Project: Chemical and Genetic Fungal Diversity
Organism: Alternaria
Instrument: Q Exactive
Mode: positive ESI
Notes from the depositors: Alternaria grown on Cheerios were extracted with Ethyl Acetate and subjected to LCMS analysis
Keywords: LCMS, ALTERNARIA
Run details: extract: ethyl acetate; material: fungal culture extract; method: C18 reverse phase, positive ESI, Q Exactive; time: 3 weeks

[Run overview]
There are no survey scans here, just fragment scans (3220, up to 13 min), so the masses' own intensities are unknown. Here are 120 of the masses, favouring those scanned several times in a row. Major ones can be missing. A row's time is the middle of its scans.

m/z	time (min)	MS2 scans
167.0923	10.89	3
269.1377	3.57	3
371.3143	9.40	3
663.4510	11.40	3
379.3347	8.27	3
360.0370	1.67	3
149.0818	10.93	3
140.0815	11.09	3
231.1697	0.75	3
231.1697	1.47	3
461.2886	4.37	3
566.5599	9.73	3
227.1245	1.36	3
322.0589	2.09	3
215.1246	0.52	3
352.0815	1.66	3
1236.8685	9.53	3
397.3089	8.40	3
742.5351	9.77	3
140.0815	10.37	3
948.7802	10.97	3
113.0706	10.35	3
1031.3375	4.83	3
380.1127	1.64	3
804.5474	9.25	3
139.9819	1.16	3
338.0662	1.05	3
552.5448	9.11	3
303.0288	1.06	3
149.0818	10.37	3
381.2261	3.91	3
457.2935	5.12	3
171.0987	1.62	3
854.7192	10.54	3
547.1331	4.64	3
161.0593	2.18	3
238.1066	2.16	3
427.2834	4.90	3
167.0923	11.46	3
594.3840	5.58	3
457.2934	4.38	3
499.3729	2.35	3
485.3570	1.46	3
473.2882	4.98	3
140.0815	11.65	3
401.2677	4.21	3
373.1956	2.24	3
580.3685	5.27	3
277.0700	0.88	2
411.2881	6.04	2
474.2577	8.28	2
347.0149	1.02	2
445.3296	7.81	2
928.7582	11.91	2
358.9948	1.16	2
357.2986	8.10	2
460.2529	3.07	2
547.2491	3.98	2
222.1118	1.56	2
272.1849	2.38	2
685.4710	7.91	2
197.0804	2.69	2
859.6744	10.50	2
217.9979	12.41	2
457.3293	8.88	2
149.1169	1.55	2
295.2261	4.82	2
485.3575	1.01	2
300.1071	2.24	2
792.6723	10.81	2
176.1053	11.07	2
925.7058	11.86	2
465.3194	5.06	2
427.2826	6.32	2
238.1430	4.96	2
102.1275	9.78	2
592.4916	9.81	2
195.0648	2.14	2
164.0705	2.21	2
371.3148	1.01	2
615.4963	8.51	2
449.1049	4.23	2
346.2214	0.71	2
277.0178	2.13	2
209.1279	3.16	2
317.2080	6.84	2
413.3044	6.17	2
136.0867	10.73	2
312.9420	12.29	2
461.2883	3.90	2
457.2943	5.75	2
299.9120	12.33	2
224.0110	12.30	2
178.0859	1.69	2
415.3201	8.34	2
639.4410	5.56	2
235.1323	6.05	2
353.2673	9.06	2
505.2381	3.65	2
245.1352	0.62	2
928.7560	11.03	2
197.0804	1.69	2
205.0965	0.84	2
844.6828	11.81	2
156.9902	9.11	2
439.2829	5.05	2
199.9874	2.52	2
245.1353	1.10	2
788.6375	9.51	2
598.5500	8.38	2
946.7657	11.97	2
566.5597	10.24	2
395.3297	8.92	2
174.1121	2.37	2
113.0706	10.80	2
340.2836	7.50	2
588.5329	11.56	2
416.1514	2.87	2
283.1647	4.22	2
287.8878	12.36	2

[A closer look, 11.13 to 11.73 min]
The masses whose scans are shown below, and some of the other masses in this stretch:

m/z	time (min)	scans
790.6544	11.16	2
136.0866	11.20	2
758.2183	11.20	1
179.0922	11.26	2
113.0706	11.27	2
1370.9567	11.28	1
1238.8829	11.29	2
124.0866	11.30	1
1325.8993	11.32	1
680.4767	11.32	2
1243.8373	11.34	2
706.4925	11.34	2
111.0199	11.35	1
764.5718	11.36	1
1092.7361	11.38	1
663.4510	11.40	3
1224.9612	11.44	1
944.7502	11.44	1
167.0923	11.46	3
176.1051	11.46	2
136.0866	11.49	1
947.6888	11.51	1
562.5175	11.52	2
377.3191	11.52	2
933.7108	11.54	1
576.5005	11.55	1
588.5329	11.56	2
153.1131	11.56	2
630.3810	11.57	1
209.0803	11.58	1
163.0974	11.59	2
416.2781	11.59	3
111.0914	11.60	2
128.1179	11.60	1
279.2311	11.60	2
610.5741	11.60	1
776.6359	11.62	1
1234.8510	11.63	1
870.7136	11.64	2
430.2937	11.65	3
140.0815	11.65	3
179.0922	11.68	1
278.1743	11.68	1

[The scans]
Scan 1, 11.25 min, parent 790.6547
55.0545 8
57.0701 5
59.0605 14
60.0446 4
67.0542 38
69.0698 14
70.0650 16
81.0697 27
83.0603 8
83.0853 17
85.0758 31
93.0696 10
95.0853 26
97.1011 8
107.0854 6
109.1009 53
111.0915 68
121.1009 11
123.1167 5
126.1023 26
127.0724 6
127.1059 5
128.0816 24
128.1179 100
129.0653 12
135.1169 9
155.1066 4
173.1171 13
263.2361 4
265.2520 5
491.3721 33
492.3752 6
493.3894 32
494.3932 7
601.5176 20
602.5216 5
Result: The ion is C48H88NO7+. A better scan would help confirm this.

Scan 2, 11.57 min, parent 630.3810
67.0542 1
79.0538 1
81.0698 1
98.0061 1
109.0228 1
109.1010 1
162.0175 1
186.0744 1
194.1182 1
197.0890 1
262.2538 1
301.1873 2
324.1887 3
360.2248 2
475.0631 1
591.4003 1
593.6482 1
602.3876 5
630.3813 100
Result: Ion formula probably C31H53N5NaO7+.
Assigned peaks:
- 67.0542: C5H7+
- 79.0538: C6H7+
- 81.0698: C6H9+
- 109.1010: C8H13+
- 186.0744: C7H9N5Na+
- 197.0890: C7H14N2NaO3+
- 301.1873: C16H26N2NaO2+
- 324.1887: C14H27N3NaO4+
- 360.2248: C18H31N3NaO3+
- 602.3876: C30H53N5NaO6+ (loss of CO)
- 630.3813: C31H53N5NaO7+ precursor
Chance of each structure for C31H53N5O7 [M+Na]+:
- CCC(C)C1NC(=O)C2CCCN2C(=O)C(C(C)CC)OC(=O)CCNC(=O)C(C)N(C)C(=O)C(C(C)CC)N(C)C1=O (0.16)
- not listed (0.84)

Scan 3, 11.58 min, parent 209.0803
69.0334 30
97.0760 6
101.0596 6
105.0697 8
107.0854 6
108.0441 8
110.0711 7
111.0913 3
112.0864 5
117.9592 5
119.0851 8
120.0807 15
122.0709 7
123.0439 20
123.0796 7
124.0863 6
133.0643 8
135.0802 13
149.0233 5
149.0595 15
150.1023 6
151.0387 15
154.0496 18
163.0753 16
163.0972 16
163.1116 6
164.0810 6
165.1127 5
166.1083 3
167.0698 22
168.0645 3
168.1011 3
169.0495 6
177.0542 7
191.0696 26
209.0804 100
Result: Formula only (level 4): ion C11H13O4+; adduct uncertain.
Assigned peaks:
- 69.0334: C4H5O+ (loss of C7H8O3)
- 101.0596: C5H9O2+ (loss of C6H4O2)
- 105.0697: C8H9+ (loss of C3H4O4)
- 107.0854: C8H11+ (loss of C3H2O4)
- 119.0851: C9H11+ (loss of C2H2O4)
- 123.0439: C7H7O2+ (loss of C4H6O2)
- 123.0796: C8H11O+ (loss of C3H2O3)
- 133.0643: C9H9O+ (loss of C2H4O3)
- 135.0802: C9H11O+ (loss of C2H2O3)
- 149.0233: C8H5O3+ (loss of C3H8O)
- 149.0595: C9H9O2+ (loss of C2H4O2)
- 151.0387: C8H7O3+ (loss of C3H6O)
- 163.0753: C10H11O2+ (loss of CH2O2)
- 167.0698: C9H11O3+ (loss of C2H2O)
- 169.0495: C8H9O4+ (loss of C3H4)
- 177.0542: C10H9O3+ (loss of CH4O)
- 191.0696: C11H11O3+ (loss of H2O)
- 209.0804: C11H13O4+ precursor

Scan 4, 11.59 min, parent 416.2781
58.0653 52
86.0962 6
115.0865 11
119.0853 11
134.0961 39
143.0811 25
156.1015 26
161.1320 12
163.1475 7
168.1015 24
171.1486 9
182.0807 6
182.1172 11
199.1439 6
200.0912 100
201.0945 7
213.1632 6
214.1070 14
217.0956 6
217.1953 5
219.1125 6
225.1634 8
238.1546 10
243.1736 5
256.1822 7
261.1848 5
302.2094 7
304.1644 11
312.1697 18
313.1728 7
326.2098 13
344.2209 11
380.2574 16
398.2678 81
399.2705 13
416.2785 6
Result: Ion C25H38NO4+, likely [M+H]+ of C25H37NO4; structure open.
Assigned peaks:
- 58.0653: C3H8N+
- 86.0962: C5H12N+
- 119.0853: C9H11+
- 134.0961: C9H12N+
- 156.1015: C8H14NO2+
- 161.1320: C12H17+
- 163.1475: C12H19+
- 168.1015: C9H14NO2+
- 182.0807: C9H12NO3+
- 182.1172: C10H16NO2+
- 200.0912: C9H14NO4+
- 213.1632: C16H21+
- 214.1070: C10H16NO4+
- 217.1953: C16H25+ (loss of C9H13NO4)
- 225.1634: C17H21+ (loss of C8H17NO4)
- 243.1736: C17H23O+ (loss of C8H15NO3)
- 261.1848: C17H25O2+ (loss of C8H13NO2)
- 326.2098: C21H28NO2+ (loss of C4H10O2)
- 344.2209: C21H30NO3+ (loss of C4H8O)
- 380.2574: C25H34NO2+ (loss of 2 H2O)
- 398.2678: C25H36NO3+ (loss of H2O)
- 416.2785: C25H38NO4+ precursor
Chance of each structure for C25H37NO4 [M+H]+:
- CC1CC(C)C2C(C=CC(C3(C)OC3C)C2C(=O)C2=C(O)C(C(C)C)N(C)C2=O)C1 (0.27)
- not listed (0.73)

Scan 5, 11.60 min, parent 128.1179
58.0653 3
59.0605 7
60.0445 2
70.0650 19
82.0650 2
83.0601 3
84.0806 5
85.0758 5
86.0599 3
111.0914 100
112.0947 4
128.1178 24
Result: The ion is C6H14N3+.
Assigned peaks:
- 59.0605: C2H7N2+ (loss of C4H7N)
- 70.0650: C4H8N+ (loss of C2H6N2)
- 84.0806: C5H10N+ (loss of CH4N2)
- 85.0758: C4H9N2+ (loss of C2H5N)
- 111.0914: C6H11N2+ (loss of NH3)
- 128.1178: C6H14N3+ precursor
Chance of each structure for C6H13N3 [M+H]+:
- 2-(2-methyl-4,5-dihydroimidazol-1-yl)ethanamine, CC1=NCCN1CCN (0.10)
- not listed (0.90)

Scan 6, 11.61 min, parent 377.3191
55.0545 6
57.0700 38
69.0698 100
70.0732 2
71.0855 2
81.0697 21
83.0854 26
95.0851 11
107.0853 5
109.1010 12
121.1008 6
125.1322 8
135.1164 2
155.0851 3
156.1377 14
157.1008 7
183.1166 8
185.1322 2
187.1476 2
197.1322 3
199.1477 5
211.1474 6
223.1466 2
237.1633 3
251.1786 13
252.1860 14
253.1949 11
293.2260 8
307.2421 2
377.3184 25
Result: The ion is C28H41+.
Assigned peaks:
- 55.0545: C4H7+
- 57.0700: C4H9+
- 69.0698: C5H9+
- 81.0697: C6H9+
- 83.0854: C6H11+
- 95.0851: C7H11+
- 107.0853: C8H11+
- 109.1010: C8H13+
- 125.1322: C9H17+
- 157.1008: C12H13+
- 183.1166: C14H15+ (loss of C14H26)
- 199.1477: C15H19+ (loss of C13H22)
- 211.1474: C16H19+ (loss of C12H22)
- 251.1786: C19H23+ (loss of C9H18)
- 252.1860: C19H24+•
- 253.1949: C19H25+ (loss of C9H16)
- 293.2260: C22H29+ (loss of C6H12)
- 377.3184: C28H41+ precursor

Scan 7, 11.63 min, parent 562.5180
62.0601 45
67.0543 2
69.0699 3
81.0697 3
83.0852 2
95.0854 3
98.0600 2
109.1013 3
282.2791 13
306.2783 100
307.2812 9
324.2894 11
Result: Ion C36H68NO3+, likely [M+H]+ of C36H67NO3; structure open. Class: Fatty Acyls.
Assigned peaks:
- 62.0601: C2H8NO+
- 282.2791: C18H36NO+
- 306.2783: C20H36NO+
- 324.2894: C20H38NO2+
Chance of each structure for C36H67NO3 [M+H]+:
- CCCCCC=CCC=CCCCCCCCC(=O)NCCOC(=O)CCCCCCCCCCCCCCC (in silico) (0.15)
- N-hexadecanoyl-N-(2-hydroxyethyl)octadeca-9,12-dienamide, CCCCCC=CCC=CCCCCCCCC(=O)N(CCO)C(=O)CCCCCCCCCCCCCCC (0.07)
- 2-(hexadecanoylamino)ethyl (9Z,12Z)-octadeca-9,12-dienoate, CCCCCC=CCC=CCCCCCCCC(=O)OCCNC(=O)CCCCCCCCCCCCCCC (0.06)
- not listed (0.72)

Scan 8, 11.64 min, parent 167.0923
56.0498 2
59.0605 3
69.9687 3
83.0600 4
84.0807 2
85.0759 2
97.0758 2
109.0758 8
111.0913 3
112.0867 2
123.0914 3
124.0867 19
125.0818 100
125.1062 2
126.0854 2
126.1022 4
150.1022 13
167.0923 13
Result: Ion C7H11N4O+, likely [M+H]+ of C7H10N4O; structure open.
Assigned peaks:
- 83.0600: C4H7N2+ (loss of C3H4N2O)
- 109.0758: C6H9N2+ (loss of CH2N2O)
- 124.0867: C6H10N3+ (loss of HNCO)
- 125.0818: C5H9N4+ (loss of C2H2O)
- 167.0923: C7H11N4O+ precursor
Chance of each structure for C7H10N4O [M+H]+:
- CC(=O)Nc1nc(C)nc(C)n1 (in silico) (0.06)
- CC(=O)Nc1nnc(C)c(C)n1 (in silico) (0.05)
- N-[6-(methylamino)pyrimidin-4-yl]acetamide, CNc1cc(NC(C)=O)ncn1 (0.04)
- not listed (0.85)

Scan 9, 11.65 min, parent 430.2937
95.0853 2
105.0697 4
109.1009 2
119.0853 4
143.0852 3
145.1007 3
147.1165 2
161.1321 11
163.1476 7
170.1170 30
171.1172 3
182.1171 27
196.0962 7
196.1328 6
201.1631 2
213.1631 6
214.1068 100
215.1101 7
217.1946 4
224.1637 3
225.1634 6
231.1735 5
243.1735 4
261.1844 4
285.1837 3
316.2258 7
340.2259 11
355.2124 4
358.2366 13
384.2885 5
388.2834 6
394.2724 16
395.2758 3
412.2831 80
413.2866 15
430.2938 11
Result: C26H39NO4, [M+H]+, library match (level 2). SMILES CCC(C)c1c(O)c(C(=O)C2C3C(C)CC(C)CC3C=CC2C2(C)OC2C)c(O)n1C.
Assigned peaks:
- 95.0853: C7H11+
- 105.0697: C8H9+
- 109.1009: C8H13+
- 119.0853: C9H11+
- 143.0852: C11H11+
- 145.1007: C11H13+
- 147.1165: C11H15+
- 161.1321: C12H17+
- 163.1476: C12H19+
- 170.1170: C9H16NO2+
- 171.1172: C13H15+
- 182.1171: C10H16NO2+
- 196.0962: C10H14NO3+
- 196.1328: C11H18NO2+
- 201.1631: C15H21+
- 213.1631: C16H21+
- 214.1068: C10H16NO4+
- 217.1946: C16H25+
- 224.1637: C13H22NO2+
- 225.1634: C17H21+
- 231.1735: C16H23O+ (loss of C10H17NO3)
- 243.1735: C17H23O+ (loss of C9H17NO3)
- 261.1844: C17H25O2+ (loss of C9H15NO2)
- 285.1837: C19H25O2+ (loss of C7H15NO2)
- 316.2258: C20H30NO2+ (loss of C6H10O2)
- 340.2259: C22H30NO2+ (loss of C4H10O2)
- 358.2366: C22H32NO3+ (loss of C4H8O)
- 384.2885: C25H38NO2+ (loss of CH2O2)
- 388.2834: C24H38NO3+ (loss of C2H2O)
- 394.2724: C26H36NO2+ (loss of 2 H2O)
- 412.2831: C26H38NO3+ (loss of H2O)
- 430.2938: C26H40NO4+ precursor

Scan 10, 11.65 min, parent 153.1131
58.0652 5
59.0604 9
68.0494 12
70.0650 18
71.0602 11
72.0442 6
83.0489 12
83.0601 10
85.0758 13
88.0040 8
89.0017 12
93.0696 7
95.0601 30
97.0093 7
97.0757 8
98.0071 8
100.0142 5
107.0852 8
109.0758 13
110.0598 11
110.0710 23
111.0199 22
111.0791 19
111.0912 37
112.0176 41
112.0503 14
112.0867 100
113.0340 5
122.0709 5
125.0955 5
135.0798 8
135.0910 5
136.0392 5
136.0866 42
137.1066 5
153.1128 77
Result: The ion is C7H13N4+.
Assigned peaks:
- 58.0652: C3H8N+ (loss of C4H5N3)
- 59.0604: C2H7N2+ (loss of C5H6N2)
- 68.0494: C4H6N+ (loss of C3H7N3)
- 70.0650: C4H8N+ (loss of C3H5N3)
- 71.0602: C3H7N2+ (loss of C4H6N2)
- 83.0601: C4H7N2+ (loss of C3H6N2)
- 85.0758: C4H9N2+ (loss of C3H4N2)
- 95.0601: C5H7N2+ (loss of C2H6N2)
- 97.0757: C5H9N2+ (loss of C2H4N2)
- 109.0758: C6H9N2+ (loss of CH4N2)
- 110.0710: C5H8N3+ (loss of C2H5N)
- 111.0912: C6H11N2+ (loss of CH2N2)
- 112.0867: C5H10N3+ (loss of C2H3N)
- 122.0709: C6H8N3+ (loss of CH5N)
- 136.0866: C7H10N3+ (loss of NH3)
- 153.1128: C7H13N4+ precursor

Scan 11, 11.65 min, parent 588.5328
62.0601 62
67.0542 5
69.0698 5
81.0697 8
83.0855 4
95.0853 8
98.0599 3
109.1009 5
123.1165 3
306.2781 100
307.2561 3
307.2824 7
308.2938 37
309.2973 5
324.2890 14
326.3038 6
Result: Ion C38H70NO3+, likely [M+H]+ of C38H69NO3; structure open.
Assigned peaks:
- 62.0601: C2H8NO+
- 67.0542: C5H7+
- 69.0698: C5H9+
- 81.0697: C6H9+
- 95.0853: C7H11+
- 109.1009: C8H13+
- 306.2781: C20H36NO+
- 308.2938: C20H38NO+
- 324.2890: C20H38NO2+
- 326.3038: C20H40NO2+
Chance of each structure for C38H69NO3 [M+H]+:
- CCCCCC=CCC=CCCCCCCCC(=O)NCCOC(=O)CCCCCCCC=CCCCCCCCC (in silico) (0.19)
- not listed (0.81)

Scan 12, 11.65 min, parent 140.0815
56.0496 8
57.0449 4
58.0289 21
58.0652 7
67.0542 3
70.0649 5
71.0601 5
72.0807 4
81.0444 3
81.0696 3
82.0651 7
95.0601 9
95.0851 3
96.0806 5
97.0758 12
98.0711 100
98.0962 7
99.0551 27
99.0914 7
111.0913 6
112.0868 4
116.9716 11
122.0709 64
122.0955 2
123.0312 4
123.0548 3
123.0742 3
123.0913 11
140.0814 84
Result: The ion is C6H10N3O+.
Assigned peaks:
- 56.0496: C3H6N+ (loss of C3H4N2O)
- 57.0449: C2H5N2+ (loss of C4H5NO)
- 58.0289: C2H4NO+ (loss of C4H6N2)
- 58.0652: C3H8N+ (loss of C3H2N2O)
- 70.0649: C4H8N+ (loss of C2H2N2O)
- 71.0601: C3H7N2+ (loss of C3H3NO)
- 72.0807: C4H10N+ (loss of C2N2O)
- 82.0651: C5H8N+ (loss of CH2N2O)
- 95.0601: C5H7N2+ (loss of CH3NO)
- 97.0758: C5H9N2+ (loss of HNCO)
- 98.0711: C4H8N3+ (loss of C2H2O)
- 99.0551: C4H7N2O+ (loss of C2H3N)
- 112.0868: C5H10N3+ (loss of CO)
- 122.0709: C6H8N3+ (loss of H2O)
- 140.0814: C6H10N3O+ precursor

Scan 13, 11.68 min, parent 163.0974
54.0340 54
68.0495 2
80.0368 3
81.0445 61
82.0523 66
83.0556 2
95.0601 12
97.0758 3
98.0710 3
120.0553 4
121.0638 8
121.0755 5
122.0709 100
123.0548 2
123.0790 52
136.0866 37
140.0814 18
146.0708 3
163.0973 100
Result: The ion is C8H11N4+.
Assigned peaks:
- 54.0340: C3H4N+ (loss of C5H7N3)
- 81.0445: C4H5N2+ (loss of C4H6N2)
- 95.0601: C5H7N2+ (loss of C3H4N2)
- 121.0755: C7H9N2+ (loss of CH2N2)
- 122.0709: C6H8N3+ (loss of C2H3N)
- 123.0790: C6H9N3+•
- 136.0866: C7H10N3+ (loss of HCN)
- 163.0973: C8H11N4+ precursor

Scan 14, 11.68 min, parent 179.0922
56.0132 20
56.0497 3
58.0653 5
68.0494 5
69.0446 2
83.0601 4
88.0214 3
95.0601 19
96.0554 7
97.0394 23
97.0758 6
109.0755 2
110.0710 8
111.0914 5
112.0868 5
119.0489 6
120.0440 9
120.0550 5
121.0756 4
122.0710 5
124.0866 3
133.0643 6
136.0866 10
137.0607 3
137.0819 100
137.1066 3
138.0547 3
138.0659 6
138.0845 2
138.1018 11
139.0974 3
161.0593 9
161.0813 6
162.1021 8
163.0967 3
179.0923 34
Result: The ion is C8H11N4O+.
Assigned peaks:
- 56.0132: C2H2NO+ (loss of C6H9N3)
- 58.0653: C3H8N+ (loss of C5H3N3O)
- 68.0494: C4H6N+ (loss of C4H5N3O)
- 95.0601: C5H7N2+ (loss of C3H4N2O)
- 96.0554: C4H6N3+ (loss of C4H5NO)
- 97.0394: C4H5N2O+ (loss of C4H6N2)
- 97.0758: C5H9N2+ (loss of C3H2N2O)
- 110.0710: C5H8N3+ (loss of C3H3NO)
- 111.0914: C6H11N2+ (loss of C2N2O)
- 112.0868: C5H10N3+ (loss of C3HNO)
- 120.0440: C7H6NO+ (loss of CH5N3)
- 120.0550: C6H6N3+ (loss of C2H5NO)
- 122.0710: C6H8N3+ (loss of C2H3NO)
- 136.0866: C7H10N3+ (loss of HNCO)
- 137.0819: C6H9N4+ (loss of C2H2O)
- 138.0659: C6H8N3O+ (loss of C2H3N)
- 161.0813: C8H9N4+ (loss of H2O)
- 179.0923: C8H11N4O+ precursor

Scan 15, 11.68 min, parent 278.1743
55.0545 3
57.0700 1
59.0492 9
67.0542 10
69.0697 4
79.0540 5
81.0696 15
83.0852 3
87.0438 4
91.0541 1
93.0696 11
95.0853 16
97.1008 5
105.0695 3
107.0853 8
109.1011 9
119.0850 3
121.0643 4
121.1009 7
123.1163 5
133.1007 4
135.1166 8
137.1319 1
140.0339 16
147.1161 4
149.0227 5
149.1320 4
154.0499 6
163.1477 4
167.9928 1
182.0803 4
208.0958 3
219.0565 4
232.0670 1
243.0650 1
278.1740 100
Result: Ion C16H24NO3+, likely [M+H]+ of C16H23NO3; structure open.
Assigned peaks:
- 55.0545: C4H7+
- 57.0700: C4H9+
- 59.0492: C3H7O+
- 67.0542: C5H7+
- 69.0697: C5H9+
- 79.0540: C6H7+ (loss of C10H17NO3)
- 81.0696: C6H9+ (loss of C10H15NO3)
- 83.0852: C6H11+ (loss of C10H13NO3)
- 87.0438: C4H7O2+ (loss of C12H17NO)
- 91.0541: C7H7+ (loss of C9H17NO3)
- 93.0696: C7H9+ (loss of C9H15NO3)
- 95.0853: C7H11+ (loss of C9H13NO3)
- 97.1008: C7H13+ (loss of C9H11NO3)
- 105.0695: C8H9+ (loss of C8H15NO3)
- 107.0853: C8H11+ (loss of C8H13NO3)
- 109.1011: C8H13+ (loss of C8H11NO3)
- 119.0850: C9H11+ (loss of C7H13NO3)
- 121.0643: C8H9O+ (loss of C8H15NO2)
- 123.1163: C9H15+ (loss of C7H9NO3)
- 133.1007: C10H13+ (loss of C6H11NO3)
- 135.1166: C10H15+ (loss of C6H9NO3)
- 137.1319: C10H17+ (loss of C6H7NO3)
- 140.0339: C6H6NO3+ (loss of C10H18)
- 147.1161: C11H15+ (loss of C5H9NO3)
- 149.0227: C8H5O3+ (loss of C8H19N)
- 149.1320: C11H17+ (loss of C5H7NO3)
- 154.0499: C7H8NO3+ (loss of C9H16)
- 163.1477: C12H19+ (loss of C4H5NO3)
- 182.0803: C9H12NO3+ (loss of C7H12)
- 208.0958: C11H14NO3+ (loss of C5H10)
- 278.1740: C16H24NO3+ precursor
Chance of each structure for C16H23NO3 [M+H]+:
- Cordypyridone B, C=CC1(C)CC(C)CC(C)C1c1c(O)ccn(O)c1=O (0.18)
- CC1CC(C)C2c3c(ccn(O)c3=O)OC(C)C2(C)C1 (0.08)
- Asperpyridone A, COn1ccc2c(c1=O)C1C(C)CC(C)CC1C(C)O2 (0.04)
- Hypocrellutin A, CC1CC(C)C2c3c(ccn(O)c3=O)OC(C)(C1)C2C (0.04)
- Methyl pyridoxatin, C=CC1CC(C)CC(C)C1c1c(O)ccn(OC)c1=O (0.03)
- not listed (0.63)

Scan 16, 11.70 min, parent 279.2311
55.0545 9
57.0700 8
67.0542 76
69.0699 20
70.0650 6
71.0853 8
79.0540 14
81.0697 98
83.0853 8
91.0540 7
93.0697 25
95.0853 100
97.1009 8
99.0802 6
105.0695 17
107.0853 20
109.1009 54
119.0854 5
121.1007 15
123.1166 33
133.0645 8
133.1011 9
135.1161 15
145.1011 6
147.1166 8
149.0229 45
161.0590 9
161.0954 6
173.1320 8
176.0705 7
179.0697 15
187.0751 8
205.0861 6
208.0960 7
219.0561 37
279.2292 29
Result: The ion is C18H31O2+.
Assigned peaks:
- 55.0545: C4H7+
- 57.0700: C4H9+
- 67.0542: C5H7+
- 69.0699: C5H9+
- 71.0853: C5H11+
- 79.0540: C6H7+
- 81.0697: C6H9+ (loss of C12H22O2)
- 83.0853: C6H11+ (loss of C12H20O2)
- 91.0540: C7H7+ (loss of C11H24O2)
- 93.0697: C7H9+ (loss of C11H22O2)
- 95.0853: C7H11+ (loss of C11H20O2)
- 97.1009: C7H13+ (loss of C11H18O2)
- 99.0802: C6H11O+ (loss of C12H20O)
- 105.0695: C8H9+ (loss of C10H22O2)
- 107.0853: C8H11+ (loss of C10H20O2)
- 109.1009: C8H13+ (loss of C10H18O2)
- 119.0854: C9H11+ (loss of C9H20O2)
- 123.1166: C9H15+ (loss of C9H16O2)
- 133.0645: C9H9O+
- 133.1011: C10H13+ (loss of C8H18O2)
- 135.1161: C10H15+ (loss of C8H16O2)
- 145.1011: C11H13+
- 147.1166: C11H15+ (loss of C7H16O2)
- 279.2292: C18H31O2+ precursor

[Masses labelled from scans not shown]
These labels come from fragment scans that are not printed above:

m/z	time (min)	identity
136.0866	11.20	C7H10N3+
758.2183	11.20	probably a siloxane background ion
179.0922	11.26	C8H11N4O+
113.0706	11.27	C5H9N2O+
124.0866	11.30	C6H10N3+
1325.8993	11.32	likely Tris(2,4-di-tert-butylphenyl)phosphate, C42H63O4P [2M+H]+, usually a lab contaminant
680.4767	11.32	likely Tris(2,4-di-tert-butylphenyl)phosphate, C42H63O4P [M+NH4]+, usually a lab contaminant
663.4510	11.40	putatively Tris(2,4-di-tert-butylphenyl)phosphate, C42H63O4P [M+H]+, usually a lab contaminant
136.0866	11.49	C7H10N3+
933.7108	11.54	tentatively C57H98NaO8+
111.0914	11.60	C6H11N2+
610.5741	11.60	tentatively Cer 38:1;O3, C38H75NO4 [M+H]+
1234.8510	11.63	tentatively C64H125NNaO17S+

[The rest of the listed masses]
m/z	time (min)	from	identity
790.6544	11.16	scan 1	probably C48H88NO7+
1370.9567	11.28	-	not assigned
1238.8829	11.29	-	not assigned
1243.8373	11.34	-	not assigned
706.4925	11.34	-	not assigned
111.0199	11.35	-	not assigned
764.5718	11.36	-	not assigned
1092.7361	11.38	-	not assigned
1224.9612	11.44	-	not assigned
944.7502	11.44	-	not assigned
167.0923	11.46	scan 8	probably C7H10N4O [M+H]+
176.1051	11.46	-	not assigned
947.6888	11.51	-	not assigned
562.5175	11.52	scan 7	probably C36H67NO3 [M+H]+
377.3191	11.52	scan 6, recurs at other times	C28H41+ (perhaps background, or a peak's tail)
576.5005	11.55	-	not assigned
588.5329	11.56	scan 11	probably C38H69NO3 [M+H]+
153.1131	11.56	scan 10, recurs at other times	C7H13N4+ (perhaps background, or a peak's tail)
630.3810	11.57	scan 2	tentatively C31H53N5NaO7+
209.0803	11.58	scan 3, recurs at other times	C11H13O4+ (perhaps background, or a peak's tail)
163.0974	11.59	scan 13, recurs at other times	C8H11N4+ (perhaps background, or a peak's tail)
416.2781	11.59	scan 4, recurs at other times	probably C25H37NO4 [M+H]+ (perhaps background, or a peak's tail)
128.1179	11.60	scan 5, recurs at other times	C6H14N3+ (perhaps background, or a peak's tail)
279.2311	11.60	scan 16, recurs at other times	C18H31O2+ (perhaps background, or a peak's tail)
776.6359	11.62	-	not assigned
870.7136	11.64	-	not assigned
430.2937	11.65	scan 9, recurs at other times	putatively CCC(C)c1c(O)c(C(=O)C2C3C(C)CC(C)CC3C=CC2C2(C)OC2C)c(O)n1C, C26H39NO4 [M+H]+ (perhaps background, or a peak's tail)
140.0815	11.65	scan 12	C6H10N3O+
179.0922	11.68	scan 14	C8H11N4O+
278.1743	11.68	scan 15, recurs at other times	probably C16H23NO3 [M+H]+ (perhaps background, or a peak's tail)